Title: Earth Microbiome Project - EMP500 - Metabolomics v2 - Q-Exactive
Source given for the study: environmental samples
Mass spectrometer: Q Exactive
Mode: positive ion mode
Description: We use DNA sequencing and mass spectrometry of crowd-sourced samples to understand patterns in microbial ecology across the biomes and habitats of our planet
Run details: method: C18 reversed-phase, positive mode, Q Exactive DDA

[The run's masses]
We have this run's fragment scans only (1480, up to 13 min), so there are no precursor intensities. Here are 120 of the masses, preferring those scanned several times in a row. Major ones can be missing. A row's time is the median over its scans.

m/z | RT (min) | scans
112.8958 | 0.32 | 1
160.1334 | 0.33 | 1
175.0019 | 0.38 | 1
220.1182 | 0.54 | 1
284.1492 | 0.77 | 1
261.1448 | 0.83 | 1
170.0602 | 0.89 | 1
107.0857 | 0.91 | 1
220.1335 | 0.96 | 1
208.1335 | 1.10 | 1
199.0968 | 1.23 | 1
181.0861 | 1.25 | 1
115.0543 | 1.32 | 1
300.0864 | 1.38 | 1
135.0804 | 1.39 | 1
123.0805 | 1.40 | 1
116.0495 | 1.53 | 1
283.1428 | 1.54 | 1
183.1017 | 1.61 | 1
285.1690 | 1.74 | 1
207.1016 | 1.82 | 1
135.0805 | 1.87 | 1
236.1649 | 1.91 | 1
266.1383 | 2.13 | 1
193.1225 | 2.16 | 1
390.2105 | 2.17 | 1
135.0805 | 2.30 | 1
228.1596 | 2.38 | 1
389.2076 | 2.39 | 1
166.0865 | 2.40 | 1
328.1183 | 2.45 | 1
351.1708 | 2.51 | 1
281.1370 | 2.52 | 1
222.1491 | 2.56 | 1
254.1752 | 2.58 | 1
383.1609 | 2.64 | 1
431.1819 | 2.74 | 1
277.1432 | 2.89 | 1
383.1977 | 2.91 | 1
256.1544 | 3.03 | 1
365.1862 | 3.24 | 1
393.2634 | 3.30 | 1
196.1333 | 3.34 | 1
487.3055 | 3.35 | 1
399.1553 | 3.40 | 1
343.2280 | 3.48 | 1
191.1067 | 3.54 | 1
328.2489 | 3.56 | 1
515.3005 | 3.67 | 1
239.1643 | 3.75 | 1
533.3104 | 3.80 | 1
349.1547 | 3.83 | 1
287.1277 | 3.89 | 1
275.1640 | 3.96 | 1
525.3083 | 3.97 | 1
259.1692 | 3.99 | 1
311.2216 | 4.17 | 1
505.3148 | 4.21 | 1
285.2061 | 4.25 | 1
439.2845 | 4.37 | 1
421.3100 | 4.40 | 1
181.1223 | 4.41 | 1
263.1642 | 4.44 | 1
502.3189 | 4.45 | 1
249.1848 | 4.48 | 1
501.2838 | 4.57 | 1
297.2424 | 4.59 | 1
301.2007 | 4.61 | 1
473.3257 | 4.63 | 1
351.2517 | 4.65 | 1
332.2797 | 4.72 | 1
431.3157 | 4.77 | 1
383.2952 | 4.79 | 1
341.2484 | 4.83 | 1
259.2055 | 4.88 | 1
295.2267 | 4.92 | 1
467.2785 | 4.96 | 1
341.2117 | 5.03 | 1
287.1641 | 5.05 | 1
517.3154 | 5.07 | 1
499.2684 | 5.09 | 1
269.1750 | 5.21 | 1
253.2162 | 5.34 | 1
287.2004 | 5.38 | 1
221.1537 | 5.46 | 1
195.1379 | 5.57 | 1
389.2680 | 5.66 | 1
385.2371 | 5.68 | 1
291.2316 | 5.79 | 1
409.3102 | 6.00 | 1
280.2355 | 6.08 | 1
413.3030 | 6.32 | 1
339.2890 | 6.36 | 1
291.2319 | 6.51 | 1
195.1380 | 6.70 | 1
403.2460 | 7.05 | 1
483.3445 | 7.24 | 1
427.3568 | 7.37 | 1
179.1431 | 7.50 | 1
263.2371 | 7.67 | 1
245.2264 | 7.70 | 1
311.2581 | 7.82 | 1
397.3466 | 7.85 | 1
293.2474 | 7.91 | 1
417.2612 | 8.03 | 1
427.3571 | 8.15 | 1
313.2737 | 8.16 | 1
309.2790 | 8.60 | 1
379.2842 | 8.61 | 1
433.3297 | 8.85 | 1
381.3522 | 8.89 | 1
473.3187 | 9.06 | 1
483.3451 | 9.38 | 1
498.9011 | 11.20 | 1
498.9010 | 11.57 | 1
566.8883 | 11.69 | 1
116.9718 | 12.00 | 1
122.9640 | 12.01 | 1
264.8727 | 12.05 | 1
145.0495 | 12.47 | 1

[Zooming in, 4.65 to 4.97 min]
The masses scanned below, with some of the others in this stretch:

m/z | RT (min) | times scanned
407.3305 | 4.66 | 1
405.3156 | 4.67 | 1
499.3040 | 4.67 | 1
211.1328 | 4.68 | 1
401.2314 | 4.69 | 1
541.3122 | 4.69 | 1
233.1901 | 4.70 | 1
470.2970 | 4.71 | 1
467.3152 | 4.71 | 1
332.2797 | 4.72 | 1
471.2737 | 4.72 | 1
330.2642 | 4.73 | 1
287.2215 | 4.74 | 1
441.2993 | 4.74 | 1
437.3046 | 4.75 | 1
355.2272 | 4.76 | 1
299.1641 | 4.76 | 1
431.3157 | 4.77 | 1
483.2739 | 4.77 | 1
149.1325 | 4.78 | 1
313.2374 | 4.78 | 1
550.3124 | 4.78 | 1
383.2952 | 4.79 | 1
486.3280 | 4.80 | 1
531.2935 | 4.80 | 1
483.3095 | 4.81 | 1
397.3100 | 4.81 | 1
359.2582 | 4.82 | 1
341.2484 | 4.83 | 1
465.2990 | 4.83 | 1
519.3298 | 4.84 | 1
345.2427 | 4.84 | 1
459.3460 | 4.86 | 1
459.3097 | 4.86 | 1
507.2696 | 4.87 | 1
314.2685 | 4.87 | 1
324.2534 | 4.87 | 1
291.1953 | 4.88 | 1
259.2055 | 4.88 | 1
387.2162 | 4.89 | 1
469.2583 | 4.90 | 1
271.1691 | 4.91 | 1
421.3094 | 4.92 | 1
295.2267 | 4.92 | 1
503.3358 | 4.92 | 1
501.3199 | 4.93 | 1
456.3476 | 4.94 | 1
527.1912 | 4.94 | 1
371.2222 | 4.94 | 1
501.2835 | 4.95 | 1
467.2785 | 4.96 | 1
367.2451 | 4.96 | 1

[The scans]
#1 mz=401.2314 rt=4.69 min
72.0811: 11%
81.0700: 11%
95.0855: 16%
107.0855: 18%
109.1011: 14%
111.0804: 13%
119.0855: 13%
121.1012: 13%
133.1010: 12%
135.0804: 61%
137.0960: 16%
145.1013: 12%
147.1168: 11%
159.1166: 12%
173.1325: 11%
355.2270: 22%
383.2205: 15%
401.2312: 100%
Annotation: Ion formula C24H33O5+; adduct and structure open.
Assigned peaks:
81.0700 = C6H9+
95.0855 = C7H11+
107.0855 = C8H11+
109.1011 = C8H13+
111.0804 = C7H11O+
119.0855 = C9H11+
137.0960 = C9H13O+
355.2270 = C23H31O3+ loss of CH2O2
383.2205 = C24H31O4+ loss of H2O
401.2312 = C24H33O5+ (precursor)

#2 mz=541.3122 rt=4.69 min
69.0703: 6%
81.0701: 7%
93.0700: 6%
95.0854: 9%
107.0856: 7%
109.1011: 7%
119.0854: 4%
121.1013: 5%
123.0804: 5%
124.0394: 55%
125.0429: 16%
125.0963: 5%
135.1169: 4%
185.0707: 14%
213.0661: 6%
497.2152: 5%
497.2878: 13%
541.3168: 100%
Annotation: Tentative composition C30H46NaO7+. This ion alone may not settle the call.

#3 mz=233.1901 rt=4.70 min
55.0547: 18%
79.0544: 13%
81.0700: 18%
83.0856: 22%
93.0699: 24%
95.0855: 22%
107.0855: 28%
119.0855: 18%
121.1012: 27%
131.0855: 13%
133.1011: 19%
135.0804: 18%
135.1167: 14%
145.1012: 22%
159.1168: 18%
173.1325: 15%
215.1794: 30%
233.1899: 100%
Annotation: Ion formula C16H25O+; adduct and structure open.
Assigned peaks:
55.0547 = C4H7+
79.0544 = C6H7+
81.0700 = C6H9+
83.0856 = C6H11+
93.0699 = C7H9+
95.0855 = C7H11+
107.0855 = C8H11+
119.0855 = C9H11+
215.1794 = C16H23+ loss of H2O
233.1899 = C16H25O+ (precursor)

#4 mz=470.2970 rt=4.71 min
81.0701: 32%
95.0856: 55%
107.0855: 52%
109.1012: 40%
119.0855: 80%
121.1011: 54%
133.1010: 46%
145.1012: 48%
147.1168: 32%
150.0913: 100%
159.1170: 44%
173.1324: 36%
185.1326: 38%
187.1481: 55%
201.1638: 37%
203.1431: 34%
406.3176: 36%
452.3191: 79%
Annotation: Small ions: 150.0913 C9H12NO+, 119.0855 C9H11+, 109.1012 C8H13+, 107.0855 C8H11+, 95.0856 C7H11+, 81.0701 C6H9+.

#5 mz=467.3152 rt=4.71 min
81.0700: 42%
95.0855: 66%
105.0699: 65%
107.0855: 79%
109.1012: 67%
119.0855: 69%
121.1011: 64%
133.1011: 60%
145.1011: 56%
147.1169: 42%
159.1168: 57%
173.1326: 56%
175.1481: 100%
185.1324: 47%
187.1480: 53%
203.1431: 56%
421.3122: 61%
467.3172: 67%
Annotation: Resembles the [M+H-H2O]+ spectrum of enoxolone (CC1(C(=O)O)CCC2(C)CCC3(C)C(=CC(=O)C4C5(C)CCC(O)C(C)(C)C5CCC43C)C2C1, m/z 453.3363); the precursor differs by +O -H2. Ion formula C30H43O4+. Probably CH2 oxidized to a carbonyl; the site is not known. The formula is firmer than the structure.
Assigned peaks:
81.0700 = C6H9+
95.0855 = C7H11+
105.0699 = C8H9+
107.0855 = C8H11+
109.1012 = C8H13+
119.0855 = C9H11+
175.1481 = C13H19+
185.1324 = C14H17+
187.1480 = C14H19+
203.1431 = C14H19O+
467.3172 = C30H43O4+ (precursor)

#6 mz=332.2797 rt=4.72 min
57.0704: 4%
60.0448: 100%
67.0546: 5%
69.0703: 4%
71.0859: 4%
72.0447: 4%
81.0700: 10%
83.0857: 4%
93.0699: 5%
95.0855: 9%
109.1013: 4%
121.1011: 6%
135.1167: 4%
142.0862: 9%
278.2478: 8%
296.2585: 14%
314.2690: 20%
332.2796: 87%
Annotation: Ion C18H38NO4+, likely [M+H]+ of C18H37NO4; structure open.
Assigned peaks:
60.0448 = C2H6NO+
67.0546 = C5H7+
69.0703 = C5H9+
71.0859 = C5H11+
81.0700 = C6H9+
93.0699 = C7H9+
95.0855 = C7H11+
109.1013 = C8H13+
142.0862 = C7H12NO2+
278.2478 = C18H32NO+ loss of 3 H2O
296.2585 = C18H34NO2+ loss of 2 H2O
314.2690 = C18H36NO3+ loss of H2O
332.2796 = C18H38NO4+ (precursor)
Possible structures for C18H37NO4 [M+H]+ (probability):
OCC(O)CCCCCCCCCCC1CCC(O)C(CO)N1 0.14
not listed 0.86

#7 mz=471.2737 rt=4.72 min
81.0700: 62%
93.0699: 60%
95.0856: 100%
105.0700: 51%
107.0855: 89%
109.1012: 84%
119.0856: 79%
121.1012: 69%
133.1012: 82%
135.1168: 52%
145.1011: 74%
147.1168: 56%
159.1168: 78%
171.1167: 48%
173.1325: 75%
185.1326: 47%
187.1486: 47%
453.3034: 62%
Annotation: Ion formula C28H39O6+; adduct and structure open.
Assigned peaks:
81.0700 = C6H9+
93.0699 = C7H9+
95.0856 = C7H11+
105.0700 = C8H9+
107.0855 = C8H11+
109.1012 = C8H13+
119.0856 = C9H11+
171.1167 = C13H15+
185.1326 = C14H17+
187.1486 = C14H19+

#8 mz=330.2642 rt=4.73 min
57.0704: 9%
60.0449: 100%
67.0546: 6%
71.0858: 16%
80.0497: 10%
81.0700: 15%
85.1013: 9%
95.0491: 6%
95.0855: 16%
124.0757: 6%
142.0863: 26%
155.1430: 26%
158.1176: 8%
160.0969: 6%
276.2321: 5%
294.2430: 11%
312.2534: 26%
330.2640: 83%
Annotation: Ion C18H36NO4+, likely [M+H]+ of C18H35NO4; structure open.
Assigned peaks:
57.0704 = C4H9+
60.0449 = C2H6NO+
67.0546 = C5H7+
71.0858 = C5H11+
80.0497 = C5H6N+
81.0700 = C6H9+
85.1013 = C6H13+
95.0491 = C6H7O+
95.0855 = C7H11+
124.0757 = C7H10NO+
142.0863 = C7H12NO2+
155.1430 = C10H19O+
158.1176 = C8H16NO2+
160.0969 = C7H14NO3+
276.2321 = C18H30NO+ loss of 3 H2O
294.2430 = C18H32NO2+ loss of 2 H2O
312.2534 = C18H34NO3+ loss of H2O
330.2640 = C18H36NO4+ (precursor)

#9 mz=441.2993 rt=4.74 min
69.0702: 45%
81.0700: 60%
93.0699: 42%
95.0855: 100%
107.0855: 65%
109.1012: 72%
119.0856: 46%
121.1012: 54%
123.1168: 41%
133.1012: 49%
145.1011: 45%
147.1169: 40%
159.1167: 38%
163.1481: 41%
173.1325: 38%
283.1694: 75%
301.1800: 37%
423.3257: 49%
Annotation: Level 3: related to the [M+H]+ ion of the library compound, COC(=O)C1(C)CCC2(C)CCC3(C)C(=C2C1)CC(=O)C1C2(C)CCC(=O)C(C)(C)C2CCC13C, with -C3H6 (-42.0470 Da). That gives C28H40O4 ([M+H]+). The link is tentative.
Assigned peaks:
69.0702 = C5H9+
81.0700 = C6H9+
93.0699 = C7H9+
95.0855 = C7H11+
107.0855 = C8H11+
109.1012 = C8H13+
119.0856 = C9H11+
163.1481 = C12H19+

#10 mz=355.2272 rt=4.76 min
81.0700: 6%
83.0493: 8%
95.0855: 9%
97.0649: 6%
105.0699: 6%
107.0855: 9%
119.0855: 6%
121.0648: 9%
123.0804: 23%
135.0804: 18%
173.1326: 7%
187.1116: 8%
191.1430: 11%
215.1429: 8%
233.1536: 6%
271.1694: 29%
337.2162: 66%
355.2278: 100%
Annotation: Ion formula C23H31O3+; adduct and structure open.
Assigned peaks:
81.0700 = C6H9+
83.0493 = C5H7O+
95.0855 = C7H11+
97.0649 = C6H9O+
105.0699 = C8H9+
107.0855 = C8H11+
119.0855 = C9H11+
121.0648 = C8H9O+
187.1116 = C13H15O+
191.1430 = C13H19O+
215.1429 = C15H19O+
233.1536 = C15H21O2+
271.1694 = C18H23O2+ loss of C5H8O
337.2162 = C23H29O2+ loss of H2O
355.2278 = C23H31O3+ (precursor)

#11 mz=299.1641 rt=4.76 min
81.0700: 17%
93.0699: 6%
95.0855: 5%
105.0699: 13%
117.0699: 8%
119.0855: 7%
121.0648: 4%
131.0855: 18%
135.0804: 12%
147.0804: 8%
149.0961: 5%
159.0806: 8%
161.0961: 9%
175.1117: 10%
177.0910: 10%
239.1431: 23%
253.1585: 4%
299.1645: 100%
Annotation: Ion formula C19H23O3+; adduct and structure open.
Assigned peaks:
81.0700 = C6H9+
93.0699 = C7H9+
95.0855 = C7H11+
105.0699 = C8H9+
117.0699 = C9H9+
119.0855 = C9H11+
121.0648 = C8H9O+
147.0804 = C10H11O+
149.0961 = C10H13O+
159.0806 = C11H11O+
161.0961 = C11H13O+
175.1117 = C12H15O+
177.0910 = C11H13O2+
239.1431 = C17H19O+ loss of C2H4O2
253.1585 = C18H21O+ loss of CH2O2
299.1645 = C19H23O3+ (precursor)
Possible structures (probability):
androsta-1,4-diene-3,11,17-trione, CC12C=CC(=O)C=C1CCC1C2C(=O)CC2(C)C(=O)CCC12 as [M+H]+ 0.18
CC12CCC3C(C=CC4=CC(=O)C=CC43C)C1CCC(=O)O2 as [M+H]+ 0.14
CC12CCC3(O)C(CCC4=CC(=O)C=CC43C)C1CCC(=O)O2 as [M+H-H2O]+ 0.06
CC12CCC3C(C=CC4=CC(=O)C=CC43C)C1CC(=O)OC2 as [M+H]+ 0.05
CC12CCC3C(CCC4=CC(=O)C=CC43C)C1C(O)CC(=O)O2 as [M+H-H2O]+ 0.05
not listed 0.52

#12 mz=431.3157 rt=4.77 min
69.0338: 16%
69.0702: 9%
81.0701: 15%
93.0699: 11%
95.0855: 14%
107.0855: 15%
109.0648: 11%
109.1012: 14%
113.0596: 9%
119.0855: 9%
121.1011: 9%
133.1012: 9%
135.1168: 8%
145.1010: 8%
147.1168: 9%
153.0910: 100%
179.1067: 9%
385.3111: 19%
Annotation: Ion formula C27H43O4+; adduct and structure open.
Assigned peaks:
69.0338 = C4H5O+
69.0702 = C5H9+
81.0701 = C6H9+
93.0699 = C7H9+
95.0855 = C7H11+
107.0855 = C8H11+
109.0648 = C7H9O+
109.1012 = C8H13+
113.0596 = C6H9O2+
119.0855 = C9H11+
153.0910 = C9H13O2+
179.1067 = C11H15O2+
385.3111 = C26H41O2+ loss of CH2O2

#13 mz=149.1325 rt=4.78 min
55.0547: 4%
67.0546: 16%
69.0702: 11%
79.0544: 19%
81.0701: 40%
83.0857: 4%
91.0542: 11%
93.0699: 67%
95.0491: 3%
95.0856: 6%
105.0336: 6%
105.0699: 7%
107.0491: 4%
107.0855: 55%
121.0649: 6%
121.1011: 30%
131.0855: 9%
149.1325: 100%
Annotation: Ion formula C11H17+; adduct and structure open.
Assigned peaks:
55.0547 = C4H7+ loss of C7H10
67.0546 = C5H7+ loss of C6H10
69.0702 = C5H9+ loss of C6H8
79.0544 = C6H7+ loss of C5H10
81.0701 = C6H9+ loss of C5H8
83.0857 = C6H11+ loss of C5H6
91.0542 = C7H7+ loss of C4H10
93.0699 = C7H9+ loss of C4H8
95.0856 = C7H11+ loss of C4H6
105.0699 = C8H9+ loss of C3H8
107.0855 = C8H11+ loss of C3H6
149.1325 = C11H17+ (precursor)

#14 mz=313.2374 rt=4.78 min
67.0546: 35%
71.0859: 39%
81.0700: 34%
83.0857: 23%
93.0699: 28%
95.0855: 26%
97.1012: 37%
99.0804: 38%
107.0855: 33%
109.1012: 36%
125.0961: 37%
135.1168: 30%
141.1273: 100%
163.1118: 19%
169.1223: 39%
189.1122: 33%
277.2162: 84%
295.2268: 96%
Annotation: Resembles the [M+H-H2O]+ spectrum of FA 18:2;O3 (m/z 311.2217); the precursor differs by +H2. That gives C18H33O4+. Treat the relationship as a lead only.
Assigned peaks:
67.0546 = C5H7+
71.0859 = C5H11+
81.0700 = C6H9+
83.0857 = C6H11+
93.0699 = C7H9+
95.0855 = C7H11+
97.1012 = C7H13+
99.0804 = C6H11O+
107.0855 = C8H11+
109.1012 = C8H13+
125.0961 = C8H13O+
163.1118 = C11H15O+
277.2162 = C18H29O2+ loss of 2 H2O
295.2268 = C18H31O3+ loss of H2O

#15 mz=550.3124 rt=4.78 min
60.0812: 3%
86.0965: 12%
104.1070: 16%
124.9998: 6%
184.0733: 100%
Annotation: Ion formula C26H49NO9P+; adduct and structure open. Likely class: Glycerophospholipids.
Assigned peaks:
86.0965 = C5H12N+
104.1070 = C5H14NO+
124.9998 = C2H6O4P+
184.0733 = C5H15NO4P+

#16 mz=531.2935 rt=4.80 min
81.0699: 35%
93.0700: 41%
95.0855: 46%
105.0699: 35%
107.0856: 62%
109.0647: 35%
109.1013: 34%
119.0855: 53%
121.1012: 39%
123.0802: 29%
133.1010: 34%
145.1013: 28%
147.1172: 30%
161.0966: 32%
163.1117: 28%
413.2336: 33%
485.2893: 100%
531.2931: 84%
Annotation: Tentative composition C28H44NaO8+.
Assigned peaks:
81.0699 = C6H9+
93.0700 = C7H9+
95.0855 = C7H11+
105.0699 = C8H9+
107.0856 = C8H11+
109.0647 = C7H9O+
109.1013 = C8H13+
119.0855 = C9H11+
161.0966 = C11H13O+
163.1117 = C11H15O+
413.2336 = C25H33O5+
485.2893 = C27H42NaO6+ loss of CH2O2
531.2931 = C28H44NaO8+ (precursor)

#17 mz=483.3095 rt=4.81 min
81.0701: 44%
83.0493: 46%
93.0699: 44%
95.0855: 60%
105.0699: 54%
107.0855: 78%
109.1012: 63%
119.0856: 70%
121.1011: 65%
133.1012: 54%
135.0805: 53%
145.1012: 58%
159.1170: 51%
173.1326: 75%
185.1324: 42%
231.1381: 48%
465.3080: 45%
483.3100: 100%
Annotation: Level 3: related to the [M+H]+ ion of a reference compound, CC1(C(=O)O)CCC2(C)CCC3(C)C(=C2C1)CC(=O)C1C2(C)CCC(=O)C(C)(C)C2CCC13C, with +O -H2 (+13.9793 Da). Ion C30H43O5+, neutral C30H42O5. Likely change: CH2 oxidized to a carbonyl. Treat the relationship as a lead only.
Assigned peaks:
81.0701 = C6H9+
83.0493 = C5H7O+
93.0699 = C7H9+
95.0855 = C7H11+
105.0699 = C8H9+
107.0855 = C8H11+
109.1012 = C8H13+
119.0856 = C9H11+
231.1381 = C15H19O2+
483.3100 = C30H43O5+ (precursor)

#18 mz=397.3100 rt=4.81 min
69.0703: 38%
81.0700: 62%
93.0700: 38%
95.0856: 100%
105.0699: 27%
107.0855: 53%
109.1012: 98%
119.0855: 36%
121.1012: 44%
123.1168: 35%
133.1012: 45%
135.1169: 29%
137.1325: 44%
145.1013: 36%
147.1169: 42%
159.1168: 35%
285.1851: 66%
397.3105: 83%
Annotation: Ion formula C27H41O2+; adduct and structure open.
Assigned peaks:
69.0703 = C5H9+
81.0700 = C6H9+
93.0700 = C7H9+
95.0856 = C7H11+
105.0699 = C8H9+
107.0855 = C8H11+
109.1012 = C8H13+
119.0855 = C9H11+
137.1325 = C10H17+
285.1851 = C19H25O2+
397.3105 = C27H41O2+ (precursor)

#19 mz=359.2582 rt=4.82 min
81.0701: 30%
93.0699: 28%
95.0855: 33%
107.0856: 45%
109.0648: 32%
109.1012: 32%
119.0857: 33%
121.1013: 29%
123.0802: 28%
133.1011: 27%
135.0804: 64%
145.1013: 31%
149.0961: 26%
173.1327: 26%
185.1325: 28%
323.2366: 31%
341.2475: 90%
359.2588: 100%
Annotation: Ion formula C23H35O3+; adduct and structure open.
Assigned peaks:
81.0701 = C6H9+
93.0699 = C7H9+
95.0855 = C7H11+
107.0856 = C8H11+
109.0648 = C7H9O+
109.1012 = C8H13+
119.0857 = C9H11+
149.0961 = C10H13O+
185.1325 = C14H17+
323.2366 = C23H31O+ loss of 2 H2O
341.2475 = C23H33O2+ loss of H2O
359.2588 = C23H35O3+ (precursor)

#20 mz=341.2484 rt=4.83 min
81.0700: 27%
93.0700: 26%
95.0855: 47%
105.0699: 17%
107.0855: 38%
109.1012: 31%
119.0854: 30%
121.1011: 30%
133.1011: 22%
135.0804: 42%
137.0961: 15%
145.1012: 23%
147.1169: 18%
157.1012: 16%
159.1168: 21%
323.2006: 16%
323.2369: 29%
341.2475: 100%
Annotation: Ion formula C23H33O2+; adduct and structure open.
Assigned peaks:
81.0700 = C6H9+
93.0700 = C7H9+
95.0855 = C7H11+
105.0699 = C8H9+
107.0855 = C8H11+
109.1012 = C8H13+
119.0854 = C9H11+
137.0961 = C9H13O+
323.2369 = C23H31O+ loss of H2O
341.2475 = C23H33O2+ (precursor)

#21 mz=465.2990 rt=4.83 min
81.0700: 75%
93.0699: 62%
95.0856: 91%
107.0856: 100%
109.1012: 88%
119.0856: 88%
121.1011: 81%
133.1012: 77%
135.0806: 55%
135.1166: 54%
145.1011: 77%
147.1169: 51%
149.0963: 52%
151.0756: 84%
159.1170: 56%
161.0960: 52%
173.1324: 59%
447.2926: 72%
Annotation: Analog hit: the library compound | CC1(C(=O)O)CCC2(C)CCC3(C)C(=C2C1)CC(=O)C1C2(C)CCC(=O)C(C)(C)C2CCC13C | [M+H]+ | delta -4.0313 | -H4. So [M+H]+ of C30H40O4. Reads as four fewer hydrogens (two more double bonds or rings). The scaffold is a hypothesis.
Assigned peaks:
81.0700 = C6H9+
93.0699 = C7H9+
95.0856 = C7H11+
107.0856 = C8H11+
109.1012 = C8H13+
119.0856 = C9H11+
149.0963 = C10H13O+
161.0960 = C11H13O+

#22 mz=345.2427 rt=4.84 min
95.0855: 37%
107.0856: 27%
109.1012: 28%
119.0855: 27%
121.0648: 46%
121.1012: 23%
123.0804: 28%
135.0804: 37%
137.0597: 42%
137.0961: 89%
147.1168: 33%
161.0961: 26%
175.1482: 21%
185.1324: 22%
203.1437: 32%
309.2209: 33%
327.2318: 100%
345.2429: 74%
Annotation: Ion formula C22H33O3+; adduct and structure open.
Assigned peaks:
95.0855 = C7H11+
107.0856 = C8H11+
109.1012 = C8H13+
119.0855 = C9H11+
121.0648 = C8H9O+
137.0597 = C8H9O2+
137.0961 = C9H13O+
161.0961 = C11H13O+
175.1482 = C13H19+
185.1324 = C14H17+
203.1437 = C14H19O+
309.2209 = C22H29O+ loss of 2 H2O
327.2318 = C22H31O2+ loss of H2O
345.2429 = C22H33O3+ (precursor)

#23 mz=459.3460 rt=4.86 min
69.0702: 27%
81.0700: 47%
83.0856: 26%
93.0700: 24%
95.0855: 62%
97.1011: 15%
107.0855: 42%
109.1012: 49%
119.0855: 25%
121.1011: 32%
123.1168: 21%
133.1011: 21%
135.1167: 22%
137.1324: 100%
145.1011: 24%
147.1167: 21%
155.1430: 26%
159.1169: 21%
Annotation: Ion formula C29H47O4+; adduct and structure open.
Assigned peaks:
69.0702 = C5H9+
81.0700 = C6H9+
83.0856 = C6H11+
93.0700 = C7H9+
95.0855 = C7H11+
97.1011 = C7H13+
107.0855 = C8H11+
109.1012 = C8H13+
119.0855 = C9H11+
137.1324 = C10H17+
155.1430 = C10H19O+

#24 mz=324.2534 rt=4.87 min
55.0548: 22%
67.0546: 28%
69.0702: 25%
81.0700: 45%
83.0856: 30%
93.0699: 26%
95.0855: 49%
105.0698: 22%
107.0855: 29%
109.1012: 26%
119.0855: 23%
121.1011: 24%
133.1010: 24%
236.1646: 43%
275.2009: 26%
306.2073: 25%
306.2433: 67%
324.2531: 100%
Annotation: Ion formula C19H34NO3+; adduct and structure open.
Assigned peaks:
55.0548 = C4H7+
67.0546 = C5H7+
69.0702 = C5H9+
81.0700 = C6H9+
83.0856 = C6H11+
93.0699 = C7H9+
95.0855 = C7H11+
105.0698 = C8H9+
107.0855 = C8H11+
109.1012 = C8H13+
119.0855 = C9H11+
236.1646 = C14H22NO2+ loss of C5H12O
275.2009 = C18H27O2+
306.2433 = C19H32NO2+ loss of H2O
324.2531 = C19H34NO3+ (precursor)

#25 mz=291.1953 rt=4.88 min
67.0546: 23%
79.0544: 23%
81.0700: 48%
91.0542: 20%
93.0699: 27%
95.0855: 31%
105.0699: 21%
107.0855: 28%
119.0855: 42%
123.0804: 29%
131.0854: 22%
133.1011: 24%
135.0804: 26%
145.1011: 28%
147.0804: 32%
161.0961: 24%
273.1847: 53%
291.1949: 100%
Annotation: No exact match. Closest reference: FA 18:2;O3 ([M+H-2H2O]+ 293.2111), shifted by -2.0157 (-H2). That gives C18H27O3+. The link is tentative.
Assigned peaks:
67.0546 = C5H7+
79.0544 = C6H7+
81.0700 = C6H9+
91.0542 = C7H7+
93.0699 = C7H9+
95.0855 = C7H11+
105.0699 = C8H9+
107.0855 = C8H11+
119.0855 = C9H11+
147.0804 = C10H11O+
161.0961 = C11H13O+
273.1847 = C18H25O2+ loss of H2O
291.1949 = C18H27O3+ (precursor)

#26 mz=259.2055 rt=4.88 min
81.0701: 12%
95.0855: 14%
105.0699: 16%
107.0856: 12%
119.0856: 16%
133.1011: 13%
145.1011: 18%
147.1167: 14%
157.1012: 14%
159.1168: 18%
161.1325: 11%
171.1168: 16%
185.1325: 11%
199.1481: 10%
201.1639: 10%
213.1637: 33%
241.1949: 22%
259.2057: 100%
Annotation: Ion formula C18H27O+; adduct and structure open. Likely class: Fatty Acyls.
Assigned peaks:
81.0701 = C6H9+
95.0855 = C7H11+
105.0699 = C8H9+
107.0856 = C8H11+
119.0856 = C9H11+
171.1168 = C13H15+ loss of C5H12O
185.1325 = C14H17+ loss of C4H10O
199.1481 = C15H19+ loss of C3H8O
201.1639 = C15H21+ loss of C3H6O
213.1637 = C16H21+ loss of C2H6O
241.1949 = C18H25+ loss of H2O
259.2057 = C18H27O+ (precursor)

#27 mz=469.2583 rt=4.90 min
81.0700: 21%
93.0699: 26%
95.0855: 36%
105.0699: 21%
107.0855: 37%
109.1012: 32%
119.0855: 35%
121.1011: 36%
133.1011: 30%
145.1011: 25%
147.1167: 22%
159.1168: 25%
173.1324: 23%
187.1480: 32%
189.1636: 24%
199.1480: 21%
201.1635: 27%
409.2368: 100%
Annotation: Tentative composition C28H37O6+.
Assigned peaks:
81.0700 = C6H9+
93.0699 = C7H9+
95.0855 = C7H11+
105.0699 = C8H9+
107.0855 = C8H11+
109.1012 = C8H13+
119.0855 = C9H11+
187.1480 = C14H19+
189.1636 = C14H21+
199.1480 = C15H19+
201.1635 = C15H21+
409.2368 = C26H33O4+ loss of C2H4O2

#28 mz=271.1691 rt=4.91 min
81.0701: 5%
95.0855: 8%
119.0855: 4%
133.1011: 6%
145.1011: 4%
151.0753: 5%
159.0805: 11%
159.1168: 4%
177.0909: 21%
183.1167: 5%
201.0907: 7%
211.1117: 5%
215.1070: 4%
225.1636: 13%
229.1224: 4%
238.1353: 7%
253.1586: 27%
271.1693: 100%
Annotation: Ion formula C18H23O2+; adduct and structure open.
Assigned peaks:
81.0701 = C6H9+
95.0855 = C7H11+
119.0855 = C9H11+
151.0753 = C9H11O2+
159.0805 = C11H11O+
177.0909 = C11H13O2+ loss of C7H10
183.1167 = C14H15+ loss of C4H8O2
201.0907 = C13H13O2+ loss of C5H10
211.1117 = C15H15O+ loss of C3H8O
215.1070 = C14H15O2+ loss of C4H8
225.1636 = C17H21+ loss of CH2O2
229.1224 = C15H17O2+ loss of C3H6
238.1353 = C17H18O+•
253.1586 = C18H21O+ loss of H2O
271.1693 = C18H23O2+ (precursor)

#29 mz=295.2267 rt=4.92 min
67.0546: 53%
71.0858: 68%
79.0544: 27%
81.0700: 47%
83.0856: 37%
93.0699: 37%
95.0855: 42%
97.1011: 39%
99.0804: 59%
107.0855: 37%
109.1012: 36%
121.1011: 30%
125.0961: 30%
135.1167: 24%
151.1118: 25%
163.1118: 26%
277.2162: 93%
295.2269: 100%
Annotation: Ion formula C18H31O3+; adduct and structure open.
Assigned peaks:
67.0546 = C5H7+
71.0858 = C5H11+
79.0544 = C6H7+
81.0700 = C6H9+
83.0856 = C6H11+
93.0699 = C7H9+
95.0855 = C7H11+
97.1011 = C7H13+
99.0804 = C6H11O+
107.0855 = C8H11+
109.1012 = C8H13+
125.0961 = C8H13O+
151.1118 = C10H15O+
163.1118 = C11H15O+
277.2162 = C18H29O2+ loss of H2O
295.2269 = C18H31O3+ (precursor)

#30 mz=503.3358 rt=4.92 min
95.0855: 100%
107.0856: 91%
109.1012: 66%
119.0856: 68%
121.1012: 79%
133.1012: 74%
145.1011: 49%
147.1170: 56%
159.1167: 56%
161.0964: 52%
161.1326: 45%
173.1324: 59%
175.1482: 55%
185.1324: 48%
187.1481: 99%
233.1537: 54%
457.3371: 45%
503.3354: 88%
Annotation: Level 3: related to the [M+H]+ ion of a known compound, CC1(C(=O)O)CCC2(C)CCC3(C)C(=C2C1)CC(=O)C1C2(C)CCC(=O)C(C)(C)C2CCC13C, with +H2O2 (+34.0055 Da). So [M+H]+ of C30H46O6. The formula is firmer than the structure.
Assigned peaks:
95.0855 = C7H11+
107.0856 = C8H11+
109.1012 = C8H13+
119.0856 = C9H11+
161.0964 = C11H13O+
175.1482 = C13H19+
187.1481 = C14H19+
233.1537 = C15H21O2+
503.3354 = C30H47O6+ (precursor)

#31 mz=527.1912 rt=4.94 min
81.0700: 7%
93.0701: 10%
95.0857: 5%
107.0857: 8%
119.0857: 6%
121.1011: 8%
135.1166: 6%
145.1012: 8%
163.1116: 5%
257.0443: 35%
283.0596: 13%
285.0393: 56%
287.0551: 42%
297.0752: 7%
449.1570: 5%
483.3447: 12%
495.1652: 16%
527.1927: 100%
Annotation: Tentative composition C28H31O10+. This ion alone may not settle the call.
Assigned peaks:
81.0700 = C6H9+
93.0701 = C7H9+
95.0857 = C7H11+
107.0857 = C8H11+
119.0857 = C9H11+
163.1116 = C11H15O+
257.0443 = C14H9O5+
283.0596 = C16H11O5+
285.0393 = C15H9O6+
287.0551 = C15H11O6+
297.0752 = C17H13O5+
495.1652 = C27H27O9+ loss of CH4O
527.1927 = C28H31O10+ (precursor)

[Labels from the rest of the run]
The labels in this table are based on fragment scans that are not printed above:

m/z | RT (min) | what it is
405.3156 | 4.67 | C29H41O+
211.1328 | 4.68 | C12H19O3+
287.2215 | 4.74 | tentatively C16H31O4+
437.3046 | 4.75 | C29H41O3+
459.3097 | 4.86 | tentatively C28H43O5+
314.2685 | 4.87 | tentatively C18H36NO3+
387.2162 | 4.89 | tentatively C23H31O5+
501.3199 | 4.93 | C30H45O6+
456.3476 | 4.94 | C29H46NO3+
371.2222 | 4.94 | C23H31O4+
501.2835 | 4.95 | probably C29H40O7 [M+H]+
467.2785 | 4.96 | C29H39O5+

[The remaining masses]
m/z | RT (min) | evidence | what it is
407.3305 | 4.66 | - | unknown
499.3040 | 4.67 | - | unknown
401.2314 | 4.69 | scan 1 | C24H33O5+
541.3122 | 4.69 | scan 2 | tentatively C30H46NaO7+
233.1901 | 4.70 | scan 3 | C16H25O+
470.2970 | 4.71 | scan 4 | unknown
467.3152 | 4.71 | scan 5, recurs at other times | C30H43O4+ (perhaps background, or a peak's tail)
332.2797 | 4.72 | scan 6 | probably C18H37NO4 [M+H]+
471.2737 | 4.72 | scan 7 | C28H39O6+
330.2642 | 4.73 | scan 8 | probably C18H35NO4 [M+H]+
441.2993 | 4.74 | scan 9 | probably C28H40O4 [M+H]+
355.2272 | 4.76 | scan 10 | C23H31O3+
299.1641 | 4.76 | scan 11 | C19H23O3+
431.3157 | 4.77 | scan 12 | C27H43O4+
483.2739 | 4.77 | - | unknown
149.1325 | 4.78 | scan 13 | C11H17+
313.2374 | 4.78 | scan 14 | C18H33O4+
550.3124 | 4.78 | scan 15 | C26H49NO9P+
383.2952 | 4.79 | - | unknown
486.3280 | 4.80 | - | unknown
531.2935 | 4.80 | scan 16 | tentatively C28H44NaO8+
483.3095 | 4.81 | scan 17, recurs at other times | probably C30H42O5 [M+H]+ (perhaps background, or a peak's tail)
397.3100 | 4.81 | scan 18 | C27H41O2+
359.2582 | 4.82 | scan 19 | C23H35O3+
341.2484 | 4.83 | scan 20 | C23H33O2+
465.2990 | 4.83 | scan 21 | probably C30H40O4 [M+H]+
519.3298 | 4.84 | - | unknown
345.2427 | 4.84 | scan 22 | C22H33O3+
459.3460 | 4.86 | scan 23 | C29H47O4+
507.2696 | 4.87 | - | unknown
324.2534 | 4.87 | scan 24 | C19H34NO3+
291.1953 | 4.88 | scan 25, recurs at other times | C18H27O3+ (perhaps background, or a peak's tail)
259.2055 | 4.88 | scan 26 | C18H27O+
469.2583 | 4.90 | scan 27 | tentatively C28H37O6+
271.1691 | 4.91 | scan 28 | C18H23O2+
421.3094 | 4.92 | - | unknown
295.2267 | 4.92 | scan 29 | C18H31O3+
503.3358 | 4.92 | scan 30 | probably C30H46O6 [M+H]+
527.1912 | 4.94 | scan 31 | tentatively C28H31O10+
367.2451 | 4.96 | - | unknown